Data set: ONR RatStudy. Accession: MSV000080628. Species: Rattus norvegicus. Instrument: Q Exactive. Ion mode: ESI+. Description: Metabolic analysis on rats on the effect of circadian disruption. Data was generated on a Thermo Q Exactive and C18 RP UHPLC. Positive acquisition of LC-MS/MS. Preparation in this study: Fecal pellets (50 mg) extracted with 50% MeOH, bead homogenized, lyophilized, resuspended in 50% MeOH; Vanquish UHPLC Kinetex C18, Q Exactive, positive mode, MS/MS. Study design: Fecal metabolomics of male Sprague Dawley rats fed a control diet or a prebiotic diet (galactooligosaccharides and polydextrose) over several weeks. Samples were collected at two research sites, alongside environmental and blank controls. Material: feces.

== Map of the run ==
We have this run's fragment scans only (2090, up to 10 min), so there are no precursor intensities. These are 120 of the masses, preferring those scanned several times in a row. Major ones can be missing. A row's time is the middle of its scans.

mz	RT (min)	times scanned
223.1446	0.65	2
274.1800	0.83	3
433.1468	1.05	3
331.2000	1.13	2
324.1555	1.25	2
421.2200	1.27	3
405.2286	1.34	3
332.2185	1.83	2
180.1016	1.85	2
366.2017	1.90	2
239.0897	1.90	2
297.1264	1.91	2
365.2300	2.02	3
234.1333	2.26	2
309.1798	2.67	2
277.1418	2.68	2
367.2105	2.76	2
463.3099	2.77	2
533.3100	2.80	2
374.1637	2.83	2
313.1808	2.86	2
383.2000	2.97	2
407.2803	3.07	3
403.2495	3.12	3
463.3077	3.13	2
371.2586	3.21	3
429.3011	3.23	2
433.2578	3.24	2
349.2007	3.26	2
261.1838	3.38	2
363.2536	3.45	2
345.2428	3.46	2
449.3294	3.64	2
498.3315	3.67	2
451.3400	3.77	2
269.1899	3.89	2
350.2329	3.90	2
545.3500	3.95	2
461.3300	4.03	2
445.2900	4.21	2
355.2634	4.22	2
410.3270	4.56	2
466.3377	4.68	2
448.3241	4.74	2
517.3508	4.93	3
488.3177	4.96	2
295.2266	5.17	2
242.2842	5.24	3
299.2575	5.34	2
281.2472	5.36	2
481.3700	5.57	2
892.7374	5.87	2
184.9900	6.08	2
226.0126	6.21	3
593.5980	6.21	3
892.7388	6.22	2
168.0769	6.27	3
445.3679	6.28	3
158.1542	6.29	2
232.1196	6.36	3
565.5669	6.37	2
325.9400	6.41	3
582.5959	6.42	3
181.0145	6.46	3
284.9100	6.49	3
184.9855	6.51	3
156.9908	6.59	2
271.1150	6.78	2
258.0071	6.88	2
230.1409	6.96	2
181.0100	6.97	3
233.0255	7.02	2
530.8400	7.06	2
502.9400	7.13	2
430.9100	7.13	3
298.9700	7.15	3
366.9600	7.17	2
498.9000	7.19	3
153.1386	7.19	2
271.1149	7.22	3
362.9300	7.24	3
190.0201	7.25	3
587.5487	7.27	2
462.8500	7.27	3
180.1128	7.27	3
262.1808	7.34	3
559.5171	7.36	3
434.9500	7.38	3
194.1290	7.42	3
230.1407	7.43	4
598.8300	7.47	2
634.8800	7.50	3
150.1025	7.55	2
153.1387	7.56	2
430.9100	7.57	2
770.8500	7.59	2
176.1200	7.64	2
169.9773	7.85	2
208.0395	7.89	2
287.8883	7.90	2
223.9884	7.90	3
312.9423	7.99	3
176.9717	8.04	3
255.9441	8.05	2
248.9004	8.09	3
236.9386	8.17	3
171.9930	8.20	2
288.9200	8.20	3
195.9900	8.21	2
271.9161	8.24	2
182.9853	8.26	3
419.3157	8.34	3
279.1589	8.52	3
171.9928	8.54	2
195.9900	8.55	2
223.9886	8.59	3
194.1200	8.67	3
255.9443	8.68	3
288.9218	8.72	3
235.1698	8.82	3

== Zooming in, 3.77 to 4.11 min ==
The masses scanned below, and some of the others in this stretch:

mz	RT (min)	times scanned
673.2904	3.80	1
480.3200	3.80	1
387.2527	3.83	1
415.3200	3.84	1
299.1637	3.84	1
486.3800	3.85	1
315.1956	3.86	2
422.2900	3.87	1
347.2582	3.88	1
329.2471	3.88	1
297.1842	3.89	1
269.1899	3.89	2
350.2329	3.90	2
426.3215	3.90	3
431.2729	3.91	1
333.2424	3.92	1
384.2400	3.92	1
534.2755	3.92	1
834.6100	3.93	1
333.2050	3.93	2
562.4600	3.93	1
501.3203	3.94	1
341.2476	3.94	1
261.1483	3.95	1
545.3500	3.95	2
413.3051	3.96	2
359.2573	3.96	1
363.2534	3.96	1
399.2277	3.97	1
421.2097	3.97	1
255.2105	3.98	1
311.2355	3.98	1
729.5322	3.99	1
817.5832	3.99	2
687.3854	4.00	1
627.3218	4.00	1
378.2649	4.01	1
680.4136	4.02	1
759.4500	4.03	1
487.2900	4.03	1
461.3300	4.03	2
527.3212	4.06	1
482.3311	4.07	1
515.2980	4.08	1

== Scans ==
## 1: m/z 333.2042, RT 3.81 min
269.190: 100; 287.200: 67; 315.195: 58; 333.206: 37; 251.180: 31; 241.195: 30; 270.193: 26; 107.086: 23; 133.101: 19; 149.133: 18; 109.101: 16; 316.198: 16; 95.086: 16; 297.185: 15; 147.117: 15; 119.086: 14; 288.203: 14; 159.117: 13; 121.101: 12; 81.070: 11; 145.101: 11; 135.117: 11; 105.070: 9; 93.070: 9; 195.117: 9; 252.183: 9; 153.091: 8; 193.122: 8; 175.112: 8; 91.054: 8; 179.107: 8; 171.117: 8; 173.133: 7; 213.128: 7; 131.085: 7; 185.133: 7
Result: Ion C20H29O4+, likely [M+H]+ of C20H28O4; structure open. Confidence 0.93.

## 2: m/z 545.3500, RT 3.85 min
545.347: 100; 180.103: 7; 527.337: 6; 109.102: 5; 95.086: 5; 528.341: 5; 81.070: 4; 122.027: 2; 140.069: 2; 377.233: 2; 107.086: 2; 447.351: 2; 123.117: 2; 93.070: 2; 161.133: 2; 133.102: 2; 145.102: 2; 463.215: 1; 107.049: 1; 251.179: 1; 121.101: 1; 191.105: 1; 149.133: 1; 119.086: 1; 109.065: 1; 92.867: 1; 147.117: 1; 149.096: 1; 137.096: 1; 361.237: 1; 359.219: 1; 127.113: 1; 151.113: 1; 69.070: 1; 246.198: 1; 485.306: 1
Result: Tentative composition C32H49O7+. This scan alone may not settle the call. Confidence 0.61.

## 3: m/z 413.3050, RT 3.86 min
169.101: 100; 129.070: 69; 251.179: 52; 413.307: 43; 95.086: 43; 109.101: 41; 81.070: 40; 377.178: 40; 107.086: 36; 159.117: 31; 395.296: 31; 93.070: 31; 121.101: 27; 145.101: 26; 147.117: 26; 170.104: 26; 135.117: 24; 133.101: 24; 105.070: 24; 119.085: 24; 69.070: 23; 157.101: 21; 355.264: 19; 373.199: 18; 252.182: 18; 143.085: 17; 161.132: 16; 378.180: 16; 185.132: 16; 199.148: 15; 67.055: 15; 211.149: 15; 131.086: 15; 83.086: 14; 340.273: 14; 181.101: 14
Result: The ion is C27H41O3+. Possibly formed in the source. Confidence 0.99.

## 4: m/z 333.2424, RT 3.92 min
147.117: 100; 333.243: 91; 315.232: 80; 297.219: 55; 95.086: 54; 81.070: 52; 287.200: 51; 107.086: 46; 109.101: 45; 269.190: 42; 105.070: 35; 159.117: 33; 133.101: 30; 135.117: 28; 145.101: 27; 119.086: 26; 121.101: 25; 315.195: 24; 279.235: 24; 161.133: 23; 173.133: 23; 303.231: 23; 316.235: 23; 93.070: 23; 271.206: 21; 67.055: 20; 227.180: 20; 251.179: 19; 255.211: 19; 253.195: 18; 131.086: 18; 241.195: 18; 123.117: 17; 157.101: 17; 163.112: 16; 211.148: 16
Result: Precursor loses H2O to 315.232, CH2O to 303.231, C2H6O to 287.200. Peaks explained: 315.232 C21H31O2+, 287.200 C19H27O2+, 147.117 C11H15+, 107.086 C8H11+, 95.086 C7H11+, 81.070 C6H9+. Ion C21H33O3+, likely [M+H]+ of C21H32O3; structure open. Confidence 0.85. Likely class: Steroids and steroid derivatives.

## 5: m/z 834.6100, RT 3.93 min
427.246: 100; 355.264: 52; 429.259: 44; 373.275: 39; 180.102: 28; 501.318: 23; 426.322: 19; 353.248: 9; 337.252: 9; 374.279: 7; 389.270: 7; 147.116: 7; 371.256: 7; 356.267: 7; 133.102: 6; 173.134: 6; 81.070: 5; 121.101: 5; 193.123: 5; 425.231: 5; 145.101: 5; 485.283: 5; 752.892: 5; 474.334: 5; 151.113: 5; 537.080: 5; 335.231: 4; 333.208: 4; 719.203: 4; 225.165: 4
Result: Assigned ions: 429.259 C33H33+, 427.246 C26H35O5+, 373.275 C24H37O3+, 355.264 C24H35O2+. Tentative composition C48H84NO10+. Confidence 0.53.

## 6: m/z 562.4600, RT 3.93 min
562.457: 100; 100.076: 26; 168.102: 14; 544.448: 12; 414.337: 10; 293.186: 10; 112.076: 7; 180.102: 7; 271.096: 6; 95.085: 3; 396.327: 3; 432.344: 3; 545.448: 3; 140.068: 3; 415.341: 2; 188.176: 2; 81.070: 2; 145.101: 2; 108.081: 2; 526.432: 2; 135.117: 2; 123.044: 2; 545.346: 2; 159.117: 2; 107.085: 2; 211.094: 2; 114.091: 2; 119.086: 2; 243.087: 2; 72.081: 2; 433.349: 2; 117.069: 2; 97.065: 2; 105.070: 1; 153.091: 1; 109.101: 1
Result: Precursor loses H2O to 544.448. Ion C33H60N3O4+, likely [M+H]+ of C33H59N3O4; structure open. Confidence 0.97. Likely class: Steroids and steroid derivatives.
Candidates for C33H59N3O4 [M+H]+, with the chance of each:
CC(=O)NCCCCNCCCNC(=O)CCC(C)C1CCC2C3CCC4CC(O)CCC4(C)C3CC(O)C12C, p=10%
CC(=O)NCCCCNCCCNC(=O)CCC(C)C1CCC2C3CC(O)C4CC(O)CCC4(C)C3CCC12C, p=9%
N-acetyl-spermidine-CDCA, CC(=O)NCCCCNCCCNC(=O)CCC(C)C1CCC2C3C(O)CC4CC(O)CCC4(C)C3CCC12C, p=5%
none of these, p=76%

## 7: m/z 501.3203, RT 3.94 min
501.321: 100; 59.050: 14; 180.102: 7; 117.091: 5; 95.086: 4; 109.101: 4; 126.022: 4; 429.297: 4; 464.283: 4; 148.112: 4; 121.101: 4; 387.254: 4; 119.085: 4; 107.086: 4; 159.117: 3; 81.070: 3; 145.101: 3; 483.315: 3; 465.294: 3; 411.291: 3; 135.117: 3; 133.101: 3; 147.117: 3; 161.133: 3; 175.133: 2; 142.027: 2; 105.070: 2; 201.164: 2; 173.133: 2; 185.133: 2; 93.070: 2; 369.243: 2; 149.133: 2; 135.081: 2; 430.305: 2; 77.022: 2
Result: Tentative composition C30H45O6+. This scan alone may not settle the call. Confidence 0.78.

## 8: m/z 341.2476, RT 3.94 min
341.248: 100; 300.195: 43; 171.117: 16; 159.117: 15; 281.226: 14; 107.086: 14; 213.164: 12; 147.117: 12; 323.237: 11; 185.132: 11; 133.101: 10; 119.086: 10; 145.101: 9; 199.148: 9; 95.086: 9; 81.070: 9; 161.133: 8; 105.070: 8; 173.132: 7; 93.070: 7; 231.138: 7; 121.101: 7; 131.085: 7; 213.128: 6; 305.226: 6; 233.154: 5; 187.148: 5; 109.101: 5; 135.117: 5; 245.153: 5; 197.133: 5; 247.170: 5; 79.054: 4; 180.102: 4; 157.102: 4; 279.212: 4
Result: Precursor loses H2O to 323.237, 2 H2O to 305.226, C2H4O2 to 281.226. Peaks explained: 281.226 C21H29+, 171.117 C13H15+, 159.117 C12H15+, 107.086 C8H11+. The ion is C23H33O2+. Confidence 1.00. Likely class: Steroids and steroid derivatives.

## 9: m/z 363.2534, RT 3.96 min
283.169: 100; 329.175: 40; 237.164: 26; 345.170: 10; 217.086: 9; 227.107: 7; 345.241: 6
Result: Assigned ions: 345.241 C22H33O3+, 283.169 C19H23O2+. Ion C22H35O4+, likely [M+H]+ of C22H34O4; structure open. Confidence 0.83.

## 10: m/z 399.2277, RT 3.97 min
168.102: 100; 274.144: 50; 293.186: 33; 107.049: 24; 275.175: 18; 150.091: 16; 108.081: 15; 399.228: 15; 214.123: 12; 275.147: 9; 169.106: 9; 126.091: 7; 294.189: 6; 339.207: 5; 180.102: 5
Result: Assigned product ions: 293.186 C16H25N2O3+, 274.144 C16H20NO3+, 168.102 C9H14NO2+, 107.049 C7H7O+. Ion C23H31N2O4+, likely [M+H]+ of C23H30N2O4; structure open. Confidence 0.84.

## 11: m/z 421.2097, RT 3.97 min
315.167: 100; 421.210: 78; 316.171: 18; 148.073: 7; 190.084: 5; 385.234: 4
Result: Elutes with scan 10, and the two masses fit one molecule, C23H30N2O4, as [M+H]+ there and [M+Na]+ here. So this ion is probably C23H30N2NaO4+.

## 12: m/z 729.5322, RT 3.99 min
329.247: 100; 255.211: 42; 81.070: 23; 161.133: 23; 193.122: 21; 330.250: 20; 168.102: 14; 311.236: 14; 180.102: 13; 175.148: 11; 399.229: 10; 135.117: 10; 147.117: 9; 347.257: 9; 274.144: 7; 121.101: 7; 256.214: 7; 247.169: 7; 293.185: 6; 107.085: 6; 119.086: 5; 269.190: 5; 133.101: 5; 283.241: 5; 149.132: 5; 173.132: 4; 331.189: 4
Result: Tentative composition C44H73O8+. Confidence 0.78. Likely class: Steroids and steroid derivatives.
Candidates for C22H36O4 [2M+H]+, with the chance of each:
Bis-nor-chenodeoxycholic-acid, CC(C(=O)O)C1CCC2C3C(O)CC4CC(O)CCC4(C)C3CCC12C, p=5%
Dinorhyodeoxycholic acid, CC(C(=O)O)C1CCC2C3CC(O)C4CC(O)CCC4(C)C3CCC12C, p=5%
none of these, p=90%

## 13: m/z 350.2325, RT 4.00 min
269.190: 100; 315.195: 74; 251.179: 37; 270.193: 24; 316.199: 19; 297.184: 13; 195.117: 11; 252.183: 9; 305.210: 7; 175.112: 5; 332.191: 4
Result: Appears at about the same time as scan 1, and together they fit one molecule, C20H28O4, as [M+H]+ there and [M+NH4]+ here. Precursor loses H2O + NH3 to 315.195. [M+NH4]+ of C20H28O4; a weak lead is CC(C)(O)c1ccc2c(c1)C(O)CC1C(C)(C(=O)O)CCCC21C or something close to it. Confidence 0.65.
Candidates for C20H28O4 [M+NH4]+, with the chance of each:
CC(C)(O)c1ccc2c(c1)C(O)CC1C(C)(C(=O)O)CCCC21C, p=28%
CC(CO)c1ccc2c(c1)C(O)CC1C(C)(C(=O)O)CCCC21C, p=12%
1beta,7beta-Dihydroxydehydroabietic acid, CC(C)c1ccc2c(c1)C(O)CC1C(C)(C(=O)O)CCC(O)C21C, p=5%
CC(C)(O)c1ccc2c(c1)CCC1C(C)(C(=O)O)CCC(O)C21C, p=3%
CC(O)(CO)c1ccc2c(c1)CCC1C(C)(C(=O)O)CCCC21C, p=3%
none of these, p=49%

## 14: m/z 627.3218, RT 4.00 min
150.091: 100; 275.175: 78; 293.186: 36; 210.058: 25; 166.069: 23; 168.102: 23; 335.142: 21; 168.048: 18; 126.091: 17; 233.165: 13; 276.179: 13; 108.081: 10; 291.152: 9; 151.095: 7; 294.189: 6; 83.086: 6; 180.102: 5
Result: Tentative composition C33H47N4O6S+. Confidence 0.81.

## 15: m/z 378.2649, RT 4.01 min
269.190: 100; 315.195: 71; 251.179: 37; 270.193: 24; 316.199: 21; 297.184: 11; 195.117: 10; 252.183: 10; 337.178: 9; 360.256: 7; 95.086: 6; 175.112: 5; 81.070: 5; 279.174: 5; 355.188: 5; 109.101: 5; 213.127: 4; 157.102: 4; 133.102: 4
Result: Peaks explained: 315.195 C20H27O3+, 269.190 C19H25O+, 251.179 C19H23+. Ion C22H36NO4+, likely [M+NH4]+ of C22H32O4; structure open. Confidence 0.86. Likely class: Prenol lipids.

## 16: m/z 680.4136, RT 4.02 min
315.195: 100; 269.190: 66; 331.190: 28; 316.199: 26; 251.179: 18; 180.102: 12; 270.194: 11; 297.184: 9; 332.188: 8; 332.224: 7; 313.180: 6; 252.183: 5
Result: Assigned ions: 331.190 C20H27O4+, 315.195 C20H27O3+, 297.184 C20H25O2+, 269.190 C19H25O+, 251.179 C19H23+, 180.102 C10H14NO2+. Tentative composition C40H58NO8+. Confidence 0.56.

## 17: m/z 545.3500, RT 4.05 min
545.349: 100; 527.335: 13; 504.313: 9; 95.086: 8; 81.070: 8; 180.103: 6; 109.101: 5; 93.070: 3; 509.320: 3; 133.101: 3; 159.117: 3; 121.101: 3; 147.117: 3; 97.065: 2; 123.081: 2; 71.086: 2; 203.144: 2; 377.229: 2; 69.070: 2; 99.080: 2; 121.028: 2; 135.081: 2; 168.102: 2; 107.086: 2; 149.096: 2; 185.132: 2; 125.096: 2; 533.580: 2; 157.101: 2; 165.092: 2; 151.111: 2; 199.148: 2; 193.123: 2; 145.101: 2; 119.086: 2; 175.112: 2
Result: Tentative composition C32H49O7+. This scan alone may not settle the call. Confidence 0.77.

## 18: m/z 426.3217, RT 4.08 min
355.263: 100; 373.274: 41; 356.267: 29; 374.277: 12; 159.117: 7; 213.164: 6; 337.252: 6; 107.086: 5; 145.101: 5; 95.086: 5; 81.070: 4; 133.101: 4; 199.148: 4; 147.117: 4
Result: Assigned product ions: 373.274 C24H37O3+, 355.263 C24H35O2+. [M+NH4]+ of cholic acid (C24H40O5); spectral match. CC(CCC(=O)O)C1CCC2C3C(O)CC4CC(O)CCC4(C)C3CC(O)C12C Isomers are not excluded. (Lipids and lipid-like molecules / Steroids and steroid derivatives)

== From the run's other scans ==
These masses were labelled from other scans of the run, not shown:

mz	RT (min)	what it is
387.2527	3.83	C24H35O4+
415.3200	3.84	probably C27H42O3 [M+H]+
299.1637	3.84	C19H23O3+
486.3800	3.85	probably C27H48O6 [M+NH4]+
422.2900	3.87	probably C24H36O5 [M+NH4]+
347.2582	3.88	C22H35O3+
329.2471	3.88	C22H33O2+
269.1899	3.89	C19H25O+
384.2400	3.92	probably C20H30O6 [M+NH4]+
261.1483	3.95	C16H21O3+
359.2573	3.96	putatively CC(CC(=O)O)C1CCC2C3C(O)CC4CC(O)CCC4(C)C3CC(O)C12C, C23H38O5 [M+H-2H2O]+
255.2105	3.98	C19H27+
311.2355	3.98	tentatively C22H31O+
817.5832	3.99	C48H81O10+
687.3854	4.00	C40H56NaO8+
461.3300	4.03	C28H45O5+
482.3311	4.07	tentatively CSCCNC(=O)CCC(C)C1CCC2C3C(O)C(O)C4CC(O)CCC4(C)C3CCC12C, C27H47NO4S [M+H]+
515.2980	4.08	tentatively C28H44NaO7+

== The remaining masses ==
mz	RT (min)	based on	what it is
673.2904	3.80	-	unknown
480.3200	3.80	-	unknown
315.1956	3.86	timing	probably [M+H-H2O]+ of the molecule that gives 350.2329 (C20H28O4)
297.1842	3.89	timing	probably [M+H-2H2O]+ of the molecule that gives 350.2329 (C20H28O4)
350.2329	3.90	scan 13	tentatively CC(C)(O)c1ccc2c(c1)C(O)CC1C(C)(C(=O)O)CCCC21C or an isomer, C20H28O4 [M+NH4]+
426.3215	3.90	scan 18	putatively cholic acid, C24H40O5 [M+NH4]+
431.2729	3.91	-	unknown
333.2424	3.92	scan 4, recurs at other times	probably C21H32O3 [M+H]+ (perhaps background, or a peak's tail)
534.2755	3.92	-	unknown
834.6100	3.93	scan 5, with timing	probably [2M+NH4]+ of the molecule that gives 426.3215 (putatively cholic acid)
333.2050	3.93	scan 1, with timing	probably [M+H]+ of the molecule that gives 350.2329 (C20H28O4)
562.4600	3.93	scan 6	probably C33H59N3O4 [M+H]+
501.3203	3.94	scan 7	tentatively C30H45O6+
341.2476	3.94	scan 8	C23H33O2+
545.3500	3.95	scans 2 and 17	tentatively C32H49O7+
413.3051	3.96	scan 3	C27H41O3+
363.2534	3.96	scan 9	probably C22H34O4 [M+H]+
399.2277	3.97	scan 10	probably C23H30N2O4 [M+H]+
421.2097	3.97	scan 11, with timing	probably [M+Na]+ of the molecule that gives 399.2277 (C23H30N2O4)
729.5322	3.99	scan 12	tentatively C44H73O8+
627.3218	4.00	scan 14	tentatively C33H47N4O6S+
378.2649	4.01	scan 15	probably C22H32O4 [M+NH4]+
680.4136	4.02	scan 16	tentatively C40H58NO8+
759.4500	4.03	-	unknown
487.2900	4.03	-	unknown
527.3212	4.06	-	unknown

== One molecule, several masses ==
- At 3.90 min, 4 masses probably come from one molecule, tentatively CC(C)(O)c1ccc2c(c1)C(O)CC1C(C)(C(=O)O)CCCC21C or an isomer (C20H28O4): 350.2329 [M+NH4]+, 333.2050 [M+H]+, 315.1956 [M+H-H2O]+ and 297.1842 [M+H-2H2O]+.
- At 3.90 min, 2 masses probably come from one molecule, putatively cholic acid (C24H40O5): 426.3215 [M+NH4]+ and 834.6100 [2M+NH4]+.
- At 3.97 min, 2 masses probably come from one molecule, C23H30N2O4: 399.2277 [M+H]+ and 421.2097 [M+Na]+.